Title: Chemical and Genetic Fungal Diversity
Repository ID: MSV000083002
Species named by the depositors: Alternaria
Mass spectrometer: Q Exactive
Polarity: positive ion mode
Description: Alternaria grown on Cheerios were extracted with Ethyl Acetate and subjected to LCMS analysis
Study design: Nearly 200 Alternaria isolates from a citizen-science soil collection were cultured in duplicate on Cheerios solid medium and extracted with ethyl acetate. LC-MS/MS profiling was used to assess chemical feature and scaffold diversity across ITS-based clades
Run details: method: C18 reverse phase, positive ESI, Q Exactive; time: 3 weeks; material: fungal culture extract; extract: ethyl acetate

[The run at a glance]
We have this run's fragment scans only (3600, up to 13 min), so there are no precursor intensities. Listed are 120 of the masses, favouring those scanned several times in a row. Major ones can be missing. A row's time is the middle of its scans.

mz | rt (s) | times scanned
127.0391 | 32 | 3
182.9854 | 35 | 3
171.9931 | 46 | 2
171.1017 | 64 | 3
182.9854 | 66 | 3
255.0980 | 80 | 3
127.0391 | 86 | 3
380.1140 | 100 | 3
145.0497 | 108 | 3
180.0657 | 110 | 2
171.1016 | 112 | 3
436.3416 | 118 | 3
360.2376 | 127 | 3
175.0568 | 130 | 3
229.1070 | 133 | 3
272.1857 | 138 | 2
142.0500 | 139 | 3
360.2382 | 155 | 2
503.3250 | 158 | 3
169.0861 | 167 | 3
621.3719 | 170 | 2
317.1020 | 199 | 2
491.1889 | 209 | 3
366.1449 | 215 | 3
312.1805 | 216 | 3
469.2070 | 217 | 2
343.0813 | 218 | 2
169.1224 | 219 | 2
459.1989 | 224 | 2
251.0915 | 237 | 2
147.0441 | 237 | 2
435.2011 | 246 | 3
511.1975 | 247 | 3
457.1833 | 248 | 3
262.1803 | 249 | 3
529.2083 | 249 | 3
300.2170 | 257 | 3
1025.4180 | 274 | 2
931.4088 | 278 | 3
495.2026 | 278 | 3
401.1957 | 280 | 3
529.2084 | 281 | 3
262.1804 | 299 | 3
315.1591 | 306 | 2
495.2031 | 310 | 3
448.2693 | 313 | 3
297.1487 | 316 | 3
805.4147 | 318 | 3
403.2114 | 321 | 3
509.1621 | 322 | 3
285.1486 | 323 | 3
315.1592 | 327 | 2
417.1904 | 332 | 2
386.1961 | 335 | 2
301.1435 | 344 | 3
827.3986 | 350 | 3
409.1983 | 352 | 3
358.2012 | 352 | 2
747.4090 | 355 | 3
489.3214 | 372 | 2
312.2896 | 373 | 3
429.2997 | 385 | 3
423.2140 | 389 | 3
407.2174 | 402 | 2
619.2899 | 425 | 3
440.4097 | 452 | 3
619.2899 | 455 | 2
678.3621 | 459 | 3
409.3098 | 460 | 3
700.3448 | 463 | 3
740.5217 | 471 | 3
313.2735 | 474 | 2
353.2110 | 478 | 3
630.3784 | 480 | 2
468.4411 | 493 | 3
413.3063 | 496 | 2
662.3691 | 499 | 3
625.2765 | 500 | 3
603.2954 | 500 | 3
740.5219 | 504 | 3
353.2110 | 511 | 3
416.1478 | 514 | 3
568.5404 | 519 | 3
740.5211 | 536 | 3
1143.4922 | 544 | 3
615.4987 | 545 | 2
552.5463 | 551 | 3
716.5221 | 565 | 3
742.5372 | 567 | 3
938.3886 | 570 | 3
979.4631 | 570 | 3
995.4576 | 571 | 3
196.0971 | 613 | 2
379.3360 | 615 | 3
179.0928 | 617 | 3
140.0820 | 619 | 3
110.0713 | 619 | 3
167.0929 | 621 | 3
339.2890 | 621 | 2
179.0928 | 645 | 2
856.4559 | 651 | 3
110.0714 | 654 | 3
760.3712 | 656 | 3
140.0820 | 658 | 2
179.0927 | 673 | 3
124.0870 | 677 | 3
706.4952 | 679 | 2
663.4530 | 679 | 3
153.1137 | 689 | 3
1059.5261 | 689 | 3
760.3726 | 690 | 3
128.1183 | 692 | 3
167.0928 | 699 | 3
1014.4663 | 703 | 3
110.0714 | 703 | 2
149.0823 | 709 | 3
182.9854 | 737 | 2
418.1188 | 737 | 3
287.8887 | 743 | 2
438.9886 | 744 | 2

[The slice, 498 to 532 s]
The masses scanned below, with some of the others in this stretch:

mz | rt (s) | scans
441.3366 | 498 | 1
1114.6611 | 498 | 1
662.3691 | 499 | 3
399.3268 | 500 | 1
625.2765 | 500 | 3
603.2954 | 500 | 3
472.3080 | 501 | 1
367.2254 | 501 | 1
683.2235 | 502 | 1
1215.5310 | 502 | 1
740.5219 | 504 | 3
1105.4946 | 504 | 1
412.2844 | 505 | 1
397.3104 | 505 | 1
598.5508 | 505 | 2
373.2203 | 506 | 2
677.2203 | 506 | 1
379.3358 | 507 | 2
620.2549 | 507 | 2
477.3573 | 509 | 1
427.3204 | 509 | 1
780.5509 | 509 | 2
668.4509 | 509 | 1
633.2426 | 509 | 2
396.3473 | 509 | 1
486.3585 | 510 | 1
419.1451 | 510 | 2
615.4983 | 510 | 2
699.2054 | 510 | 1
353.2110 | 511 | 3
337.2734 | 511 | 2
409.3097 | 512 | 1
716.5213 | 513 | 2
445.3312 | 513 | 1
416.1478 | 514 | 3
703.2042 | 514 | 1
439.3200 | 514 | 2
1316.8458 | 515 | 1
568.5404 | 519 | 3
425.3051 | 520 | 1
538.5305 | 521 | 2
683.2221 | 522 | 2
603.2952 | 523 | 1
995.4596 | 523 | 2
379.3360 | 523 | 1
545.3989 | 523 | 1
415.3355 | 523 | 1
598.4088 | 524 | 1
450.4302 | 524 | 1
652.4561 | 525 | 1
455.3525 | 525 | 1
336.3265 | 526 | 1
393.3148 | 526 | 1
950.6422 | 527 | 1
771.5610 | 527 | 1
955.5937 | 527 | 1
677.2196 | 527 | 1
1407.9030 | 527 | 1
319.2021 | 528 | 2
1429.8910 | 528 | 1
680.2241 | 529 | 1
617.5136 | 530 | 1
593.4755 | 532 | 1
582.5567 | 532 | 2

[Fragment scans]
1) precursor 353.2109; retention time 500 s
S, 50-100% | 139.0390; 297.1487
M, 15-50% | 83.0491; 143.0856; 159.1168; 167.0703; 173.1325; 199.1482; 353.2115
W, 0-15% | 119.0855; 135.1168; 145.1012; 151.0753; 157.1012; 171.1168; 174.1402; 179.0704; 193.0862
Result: The ion is C23H29O3+.
Fragment ions: 353.2115: precursor; 297.1487: C19H21O3+; 199.1482: C15H19+; 193.0862: C11H13O3+; 179.0704: C10H11O3+; 174.1402: C13H18+•; 173.1325: C13H17+; 171.1168: C13H15+; 167.0703: C9H11O3+; 159.1168: C12H15+; 157.1012: C12H13+; 151.0753: C9H11O2+; 145.1012: C11H13+; 143.0856: C11H11+; 139.0390: C7H7O3+; 135.1168: C10H15+; 119.0855: C9H11+; 83.0491: C5H7O+

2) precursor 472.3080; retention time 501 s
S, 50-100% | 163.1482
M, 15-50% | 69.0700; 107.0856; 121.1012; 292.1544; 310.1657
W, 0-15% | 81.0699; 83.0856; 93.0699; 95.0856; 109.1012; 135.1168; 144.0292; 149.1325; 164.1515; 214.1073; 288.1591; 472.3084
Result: By mass alone: 163.1482 C12H19+, 149.1325 C11H17+, 144.0292 C5H6NO4+, 135.1168 C10H15+, 121.1012 C9H13+, 109.1012 C8H13+, 107.0856 C8H11+, 95.0856 C7H11+, 93.0699 C7H9+, 83.0856 C6H11+, 81.0699 C6H9+, 69.0700 C5H9+. No confident formula. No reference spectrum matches.

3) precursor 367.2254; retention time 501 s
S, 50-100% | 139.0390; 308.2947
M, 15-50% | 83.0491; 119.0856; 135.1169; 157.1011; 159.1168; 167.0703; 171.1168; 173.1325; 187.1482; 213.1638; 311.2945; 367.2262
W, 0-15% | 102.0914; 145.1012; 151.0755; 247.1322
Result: Tentative composition C22H32NaO3+. Another ion of the same compound would help confirm this.
Fragment ions: 367.2262: precursor; 247.1322: C15H19O3+; 213.1638: C16H21+; 187.1482: C14H19+; 173.1325: C13H17+; 171.1168: C13H15+; 167.0703: C9H11O3+; 159.1168: C12H15+; 157.1011: C12H13+; 151.0755: C9H11O2+; 145.1012: C11H13+; 139.0390: C7H7O3+; 135.1169: C10H15+; 119.0856: C9H11+; 83.0491: C5H7O+

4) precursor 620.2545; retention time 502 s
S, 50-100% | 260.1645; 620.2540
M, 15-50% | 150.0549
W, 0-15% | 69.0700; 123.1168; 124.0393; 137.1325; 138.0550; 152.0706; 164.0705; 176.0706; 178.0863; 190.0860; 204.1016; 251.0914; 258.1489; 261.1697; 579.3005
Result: Ranked ion formulas (unconfirmed): C27H42NO15+, score 0.85. If C27H42NO15+: fragment formulas: 260.1645 C16H22NO2+, 258.1489 C16H20NO2+, 204.1016 C12H14NO2+, 178.0863 C10H12NO2+, 164.0705 C9H10NO2+, 150.0549 C8H8NO2+. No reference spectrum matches.

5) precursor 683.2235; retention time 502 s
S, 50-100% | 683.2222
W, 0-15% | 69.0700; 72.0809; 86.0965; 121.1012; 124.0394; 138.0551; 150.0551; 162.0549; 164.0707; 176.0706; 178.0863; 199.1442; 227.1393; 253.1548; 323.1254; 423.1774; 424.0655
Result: By mass alone: 138.0551 C7H8NO2+, 124.0394 C6H6NO2+, 121.1012 C9H13+, 86.0965 C5H12N+, 72.0809 C4H10N+, 69.0700 C5H9+. Often a marker: 86.0965 (leucine or isoleucine immonium); isomers are possible. Ranked ion formulas (unconfirmed): C37H35N2O11+, score 0.25. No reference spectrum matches.

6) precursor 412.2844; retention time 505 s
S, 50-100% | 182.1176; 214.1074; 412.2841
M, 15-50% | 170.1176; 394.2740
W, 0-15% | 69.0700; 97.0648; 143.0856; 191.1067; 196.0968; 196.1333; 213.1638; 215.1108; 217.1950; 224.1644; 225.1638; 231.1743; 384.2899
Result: The ion is C26H38NO3+. Likely class: Prenol lipids.
Fragment ions: 412.2841: precursor; 394.2740: C26H36NO2+; 384.2899: C25H38NO2+; 231.1743: C16H23O+; 225.1638: C17H21+; 224.1644: C13H22NO2+; 217.1950: C16H25+; 213.1638: C16H21+; 196.1333: C11H18NO2+; 196.0968: C10H14NO3+; 191.1067: C12H15O2+; 182.1176: C10H16NO2+; 170.1176: C9H16NO2+; 143.0856: C11H11+; 97.0648: C6H9O+; 69.0700: C5H9+

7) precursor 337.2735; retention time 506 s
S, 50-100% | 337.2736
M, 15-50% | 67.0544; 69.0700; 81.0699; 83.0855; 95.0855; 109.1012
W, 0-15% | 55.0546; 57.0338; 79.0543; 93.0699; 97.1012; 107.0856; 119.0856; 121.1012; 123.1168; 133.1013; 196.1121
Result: Probably MG 18:2, C21H38O4, as [M+H-H2O]+.
Fragment ions: 337.2736: precursor; 133.1013: C10H13+; 123.1168: C9H15+; 121.1012: C9H13+; 119.0856: C9H11+; 109.1012: C8H13+; 107.0856: C8H11+; 97.1012: C7H13+; 95.0855: C7H11+; 93.0699: C7H9+; 83.0855: C6H11+; 81.0699: C6H9+; 79.0543: C6H7+; 69.0700: C5H9+; 67.0544: C5H7+; 57.0338: C3H5O+; 55.0546: C4H7+

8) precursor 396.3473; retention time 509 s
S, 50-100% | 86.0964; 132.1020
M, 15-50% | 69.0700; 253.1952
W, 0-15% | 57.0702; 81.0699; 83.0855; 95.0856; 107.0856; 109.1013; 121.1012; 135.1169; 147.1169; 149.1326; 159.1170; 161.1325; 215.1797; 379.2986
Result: Likely formula C24H45NO3 ([M+H]+, ion C24H46NO3+). Likely class: Carboxylic acids and derivatives.
Fragment ions: 215.1797: C16H23+; 161.1325: C12H17+; 159.1170: C12H15+; 149.1326: C11H17+; 147.1169: C11H15+; 135.1169: C10H15+; 132.1020: C6H14NO2+; 121.1012: C9H13+; 109.1013: C8H13+; 107.0856: C8H11+; 95.0856: C7H11+; 86.0964: C5H12N+; 83.0855: C6H11+; 81.0699: C6H9+; 69.0700: C5H9+; 57.0702: C4H9+

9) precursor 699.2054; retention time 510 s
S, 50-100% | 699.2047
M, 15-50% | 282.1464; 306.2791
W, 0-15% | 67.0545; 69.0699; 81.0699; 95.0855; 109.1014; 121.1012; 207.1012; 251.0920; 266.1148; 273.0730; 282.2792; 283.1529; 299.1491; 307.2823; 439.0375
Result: By mass alone: 121.1012 C9H13+, 109.1014 C8H13+, 95.0855 C7H11+, 81.0699 C6H9+, 69.0699 C5H9+, 67.0545 C5H7+. No confident formula. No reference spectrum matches.

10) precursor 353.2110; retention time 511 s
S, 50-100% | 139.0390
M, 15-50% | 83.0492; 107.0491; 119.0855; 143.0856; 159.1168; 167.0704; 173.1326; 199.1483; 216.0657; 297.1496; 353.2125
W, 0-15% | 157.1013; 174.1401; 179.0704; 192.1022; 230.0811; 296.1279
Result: Likely formula C23H28O3 ([M+H]+, ion C23H29O3+).
Structure candidates for C23H28O3 [M+H]+, most likely first: Citreoviripyrone A, COc1cc(=O)oc(C=CC=CC2C(C)C3(C)C=C(C)C=C(C)C23)c1C: 20%; Citreomontanin, CC=C(C)C=C(C)C=C(C)C=CC=CC=Cc1oc(=O)cc(OC)c1C: 18%; none of these: 62%
Fragment ions: 353.2125: precursor; 297.1496: C19H21O3+; 199.1483: C15H19+; 179.0704: C10H11O3+; 174.1401: C13H18+•; 173.1326: C13H17+; 167.0704: C9H11O3+; 159.1168: C12H15+; 157.1013: C12H13+; 143.0856: C11H11+; 139.0390: C7H7O3+; 119.0855: C9H11+; 107.0491: C7H7O+; 83.0492: C5H7O+

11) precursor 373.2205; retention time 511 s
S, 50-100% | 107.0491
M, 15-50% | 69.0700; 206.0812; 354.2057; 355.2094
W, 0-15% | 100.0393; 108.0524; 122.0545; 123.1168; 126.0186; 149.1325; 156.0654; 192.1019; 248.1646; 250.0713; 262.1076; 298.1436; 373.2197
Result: By mass alone: 156.0654 C7H10NO3+, 149.1325 C11H17+, 126.0186 C5H4NO3+, 123.1168 C9H15+, 107.0491 C7H7O+, 100.0393 C4H6NO2+, 69.0700 C5H9+. No confident formula. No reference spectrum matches.

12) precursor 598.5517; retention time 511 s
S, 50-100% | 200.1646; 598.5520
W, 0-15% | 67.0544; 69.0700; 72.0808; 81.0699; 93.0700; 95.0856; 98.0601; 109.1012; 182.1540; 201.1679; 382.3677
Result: Tentative composition C35H72N3O4+.
Fragment ions: 598.5520: precursor; 382.3677: C24H48NO2+; 200.1646: C11H22NO2+; 182.1540: C11H20NO+; 95.0856: C7H11+; 81.0699: C6H9+; 67.0544: C5H7+

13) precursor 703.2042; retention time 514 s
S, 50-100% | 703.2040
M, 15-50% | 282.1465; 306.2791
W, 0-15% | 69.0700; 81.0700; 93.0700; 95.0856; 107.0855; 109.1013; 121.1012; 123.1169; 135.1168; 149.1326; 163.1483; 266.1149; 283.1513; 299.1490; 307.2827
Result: By mass alone: 163.1483 C12H19+, 149.1326 C11H17+, 135.1168 C10H15+, 123.1169 C9H15+, 121.1012 C9H13+, 109.1013 C8H13+, 107.0855 C8H11+, 95.0856 C7H11+, 93.0700 C7H9+, 81.0700 C6H9+, 69.0700 C5H9+. No confident formula. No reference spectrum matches.

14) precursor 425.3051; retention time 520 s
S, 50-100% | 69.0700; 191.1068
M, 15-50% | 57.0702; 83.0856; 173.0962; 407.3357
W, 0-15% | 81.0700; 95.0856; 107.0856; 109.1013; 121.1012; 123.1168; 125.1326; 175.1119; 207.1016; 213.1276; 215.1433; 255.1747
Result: The ion is C28H41O3+. A better scan would help confirm this.
Fragment ions: 255.1747: C18H23O+; 215.1433: C15H19O+; 213.1276: C15H17O+; 207.1016: C12H15O3+; 191.1068: C12H15O2+; 175.1119: C12H15O+; 173.0962: C12H13O+; 125.1326: C9H17+; 123.1168: C9H15+; 121.1012: C9H13+; 109.1013: C8H13+; 107.0856: C8H11+; 95.0856: C7H11+; 83.0856: C6H11+; 81.0700: C6H9+; 69.0700: C5H9+; 57.0702: C4H9+

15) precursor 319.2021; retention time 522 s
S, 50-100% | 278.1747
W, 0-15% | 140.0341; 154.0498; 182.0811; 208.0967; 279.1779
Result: Ranked ion formulas (unconfirmed): C18H27N2O3+, score 0.81. The first would be C18H26N2O3 as [M+H]+. If C18H27N2O3+: fragments: 278.1747 C16H24NO3+, 154.0498 C7H8NO3+, 140.0341 C6H6NO3+. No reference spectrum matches.

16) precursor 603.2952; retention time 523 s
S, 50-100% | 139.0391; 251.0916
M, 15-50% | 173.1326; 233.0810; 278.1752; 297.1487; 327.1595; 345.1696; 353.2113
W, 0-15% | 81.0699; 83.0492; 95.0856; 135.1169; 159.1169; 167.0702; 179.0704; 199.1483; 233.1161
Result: Ranked ion formulas (unconfirmed): C36H43O8+, score 0.89. The first would be C36H42O8 as [M+H]+. If C36H43O8+: assigned product ions: 353.2113 C23H29O3+, 345.1696 C20H25O5+, 327.1595 C20H23O4+, 297.1487 C19H21O3+, 251.0916 C13H15O5+, 233.0810 C13H13O4+, 199.1483 C15H19+, 179.0704 C10H11O3+, 173.1326 C13H17+, 167.0702 C9H11O3+, 159.1169 C12H15+, 139.0391 C7H7O3+, 135.1169 C10H15+, 95.0856 C7H11+, 83.0492 C5H7O+, 81.0699 C6H9+. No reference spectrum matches.

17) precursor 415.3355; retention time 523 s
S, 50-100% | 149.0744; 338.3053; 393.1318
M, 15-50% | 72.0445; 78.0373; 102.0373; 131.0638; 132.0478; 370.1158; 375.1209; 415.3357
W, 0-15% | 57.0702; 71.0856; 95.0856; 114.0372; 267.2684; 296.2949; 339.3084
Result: Tentative composition C23H47N2O2S+.
Structure candidates for C23H46N2O2S [M+H]+, most likely first: CCCCCCCCCCCCCCCCCC(=O)NCCC(=O)NCCS (in silico): 13%; none of these: 87%
Fragment ions: 415.3357: precursor; 338.3053: C21H40NO2+; 296.2949: C19H38NO+; 267.2684: C18H35O+; 149.0744: C5H13N2OS+; 132.0478: C5H10NOS+; 131.0638: C5H11N2S+; 114.0372: C5H8NS+; 102.0373: C4H8NS+; 95.0856: C7H11+; 78.0373: C2H8NS+; 72.0445: C3H6NO+; 71.0856: C5H11+; 57.0702: C4H9+

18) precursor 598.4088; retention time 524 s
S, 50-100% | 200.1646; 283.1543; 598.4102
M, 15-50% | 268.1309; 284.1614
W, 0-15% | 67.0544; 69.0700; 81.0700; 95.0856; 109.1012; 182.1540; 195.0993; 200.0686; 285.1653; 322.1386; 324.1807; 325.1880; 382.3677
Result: By mass alone: 95.0856 C7H11+, 81.0700 C6H9+, 67.0544 C5H7+. No confident formula. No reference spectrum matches.

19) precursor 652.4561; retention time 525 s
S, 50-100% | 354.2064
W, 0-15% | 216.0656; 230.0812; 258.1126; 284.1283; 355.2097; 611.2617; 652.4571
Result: Tentative composition C40H62NO6+.
Fragment ions: 652.4571: precursor; 354.2064: C22H28NO3+; 216.0656: C12H10NO3+

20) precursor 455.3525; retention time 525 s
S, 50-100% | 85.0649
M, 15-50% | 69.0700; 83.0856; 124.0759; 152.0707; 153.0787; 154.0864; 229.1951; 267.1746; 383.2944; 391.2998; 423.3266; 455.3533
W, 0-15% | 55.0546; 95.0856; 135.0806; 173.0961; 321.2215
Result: Tentative composition C30H47O3+.
Fragment ions: 455.3533: precursor; 423.3266: C29H43O2+; 391.2998: C28H39O+; 383.2944: C26H39O2+; 267.1746: C19H23O+; 229.1951: C17H25+; 173.0961: C12H13O+; 135.0806: C9H11O+; 95.0856: C7H11+; 85.0649: C5H9O+; 83.0856: C6H11+; 69.0700: C5H9+; 55.0546: C4H7+

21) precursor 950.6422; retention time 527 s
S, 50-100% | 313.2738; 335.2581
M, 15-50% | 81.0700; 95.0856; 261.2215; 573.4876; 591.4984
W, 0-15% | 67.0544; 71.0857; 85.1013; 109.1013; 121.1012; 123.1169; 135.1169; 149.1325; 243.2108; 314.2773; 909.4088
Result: By mass alone: 149.1325 C11H17+, 135.1169 C10H15+, 123.1169 C9H15+, 121.1012 C9H13+, 109.1013 C8H13+, 95.0856 C7H11+, 85.1013 C6H13+, 81.0700 C6H9+, 71.0857 C5H11+, 67.0544 C5H7+. No confident formula. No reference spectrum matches.

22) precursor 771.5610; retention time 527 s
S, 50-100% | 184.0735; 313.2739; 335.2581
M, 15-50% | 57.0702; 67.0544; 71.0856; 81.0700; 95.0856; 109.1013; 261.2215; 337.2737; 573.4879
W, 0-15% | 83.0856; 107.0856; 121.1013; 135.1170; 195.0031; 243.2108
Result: By mass alone: 135.1170 C10H15+, 121.1013 C9H13+, 109.1013 C8H13+, 107.0856 C8H11+, 95.0856 C7H11+, 83.0856 C6H11+, 81.0700 C6H9+, 71.0856 C5H11+, 67.0544 C5H7+, 57.0702 C4H9+. No confident formula. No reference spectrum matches.

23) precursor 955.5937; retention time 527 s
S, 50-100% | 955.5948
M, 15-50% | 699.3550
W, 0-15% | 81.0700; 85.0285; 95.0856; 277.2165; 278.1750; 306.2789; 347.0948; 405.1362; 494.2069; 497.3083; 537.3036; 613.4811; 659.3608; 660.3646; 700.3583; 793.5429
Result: Neutral losses: C6H10O5 to 793.5429. By mass alone: 95.0856 C7H11+, 85.0285 C4H5O2+, 81.0700 C6H9+. No confident formula. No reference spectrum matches.

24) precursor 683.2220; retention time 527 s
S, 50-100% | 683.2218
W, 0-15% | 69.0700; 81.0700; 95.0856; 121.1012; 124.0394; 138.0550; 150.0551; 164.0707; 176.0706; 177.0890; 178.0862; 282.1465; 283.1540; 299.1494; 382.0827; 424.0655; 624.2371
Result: By mass alone: 138.0550 C7H8NO2+, 124.0394 C6H6NO2+, 121.1012 C9H13+, 95.0856 C7H11+, 81.0700 C6H9+, 69.0700 C5H9+. No confident formula. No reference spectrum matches.

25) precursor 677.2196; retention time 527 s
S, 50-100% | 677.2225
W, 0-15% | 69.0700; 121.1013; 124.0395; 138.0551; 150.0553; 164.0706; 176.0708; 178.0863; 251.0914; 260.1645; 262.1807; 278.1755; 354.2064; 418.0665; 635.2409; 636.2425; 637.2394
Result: By mass alone: 138.0551 C7H8NO2+, 124.0395 C6H6NO2+, 121.1013 C9H13+, 69.0700 C5H9+. No confident formula. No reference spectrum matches.

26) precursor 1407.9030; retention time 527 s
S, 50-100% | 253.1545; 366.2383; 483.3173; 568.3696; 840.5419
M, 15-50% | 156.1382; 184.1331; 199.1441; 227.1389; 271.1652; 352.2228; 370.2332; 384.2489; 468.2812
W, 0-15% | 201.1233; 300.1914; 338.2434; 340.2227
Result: By mass alone: 156.1382 C9H18NO+. No confident formula. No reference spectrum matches.

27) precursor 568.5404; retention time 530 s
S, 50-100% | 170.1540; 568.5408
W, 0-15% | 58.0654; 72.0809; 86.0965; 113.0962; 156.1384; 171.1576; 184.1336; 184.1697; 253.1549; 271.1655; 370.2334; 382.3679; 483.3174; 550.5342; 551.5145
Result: Ranked ion formulas (unconfirmed): C34H70N3O3+, score 0.82. The first would be C34H69N3O3 as [M+H]+. If C34H70N3O3+: assigned product ions: 382.3679 C24H48NO2+, 184.1697 C11H22NO+, 170.1540 C10H20NO+, 113.0962 C7H13O+, 72.0809 C4H10N+. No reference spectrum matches.

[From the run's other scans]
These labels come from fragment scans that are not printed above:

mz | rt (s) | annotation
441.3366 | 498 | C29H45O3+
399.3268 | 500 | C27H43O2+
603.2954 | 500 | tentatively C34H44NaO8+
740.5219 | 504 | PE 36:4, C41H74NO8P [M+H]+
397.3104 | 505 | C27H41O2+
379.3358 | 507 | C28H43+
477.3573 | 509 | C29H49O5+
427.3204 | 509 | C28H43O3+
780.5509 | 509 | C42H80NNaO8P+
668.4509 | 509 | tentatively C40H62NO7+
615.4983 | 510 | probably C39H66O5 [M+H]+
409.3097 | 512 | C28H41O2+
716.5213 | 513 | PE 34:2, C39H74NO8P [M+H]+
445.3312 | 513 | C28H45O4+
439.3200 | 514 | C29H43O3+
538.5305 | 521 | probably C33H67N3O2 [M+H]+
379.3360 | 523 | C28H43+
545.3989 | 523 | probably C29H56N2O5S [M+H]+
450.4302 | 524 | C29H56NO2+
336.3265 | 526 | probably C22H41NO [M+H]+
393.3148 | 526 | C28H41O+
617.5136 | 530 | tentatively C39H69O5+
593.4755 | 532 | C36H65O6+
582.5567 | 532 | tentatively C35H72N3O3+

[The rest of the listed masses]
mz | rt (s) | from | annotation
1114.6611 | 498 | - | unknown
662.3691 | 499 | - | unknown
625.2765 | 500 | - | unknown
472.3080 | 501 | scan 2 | unknown
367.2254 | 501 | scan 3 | tentatively C22H32NaO3+
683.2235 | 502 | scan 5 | unknown
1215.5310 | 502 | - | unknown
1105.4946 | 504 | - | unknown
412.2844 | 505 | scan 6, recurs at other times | C26H38NO3+ (perhaps background, or a peak's tail)
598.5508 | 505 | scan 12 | tentatively C35H72N3O4+
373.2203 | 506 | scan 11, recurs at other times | unknown (perhaps background, or a peak's tail)
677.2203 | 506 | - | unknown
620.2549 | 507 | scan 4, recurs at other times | unknown (perhaps background, or a peak's tail)
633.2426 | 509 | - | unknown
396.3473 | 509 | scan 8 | probably C24H45NO3 [M+H]+
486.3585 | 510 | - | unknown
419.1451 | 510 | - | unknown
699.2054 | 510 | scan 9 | unknown
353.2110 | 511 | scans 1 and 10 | probably C23H28O3 [M+H]+
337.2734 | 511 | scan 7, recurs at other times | likely MG 18:2, C21H38O4 [M+H-H2O]+ (perhaps background, or a peak's tail)
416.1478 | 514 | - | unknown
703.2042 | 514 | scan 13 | unknown
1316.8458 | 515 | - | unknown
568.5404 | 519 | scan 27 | unknown
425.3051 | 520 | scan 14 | probably C28H41O3+
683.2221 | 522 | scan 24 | unknown
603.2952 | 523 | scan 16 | unknown
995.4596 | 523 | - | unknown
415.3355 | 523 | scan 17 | tentatively C23H47N2O2S+
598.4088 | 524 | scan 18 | unknown
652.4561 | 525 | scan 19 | tentatively C40H62NO6+
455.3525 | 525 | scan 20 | tentatively C30H47O3+
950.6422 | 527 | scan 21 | unknown
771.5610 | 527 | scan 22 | unknown
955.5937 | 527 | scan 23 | unknown
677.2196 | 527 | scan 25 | unknown
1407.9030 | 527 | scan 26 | unknown
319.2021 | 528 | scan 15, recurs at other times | unknown (perhaps background, or a peak's tail)
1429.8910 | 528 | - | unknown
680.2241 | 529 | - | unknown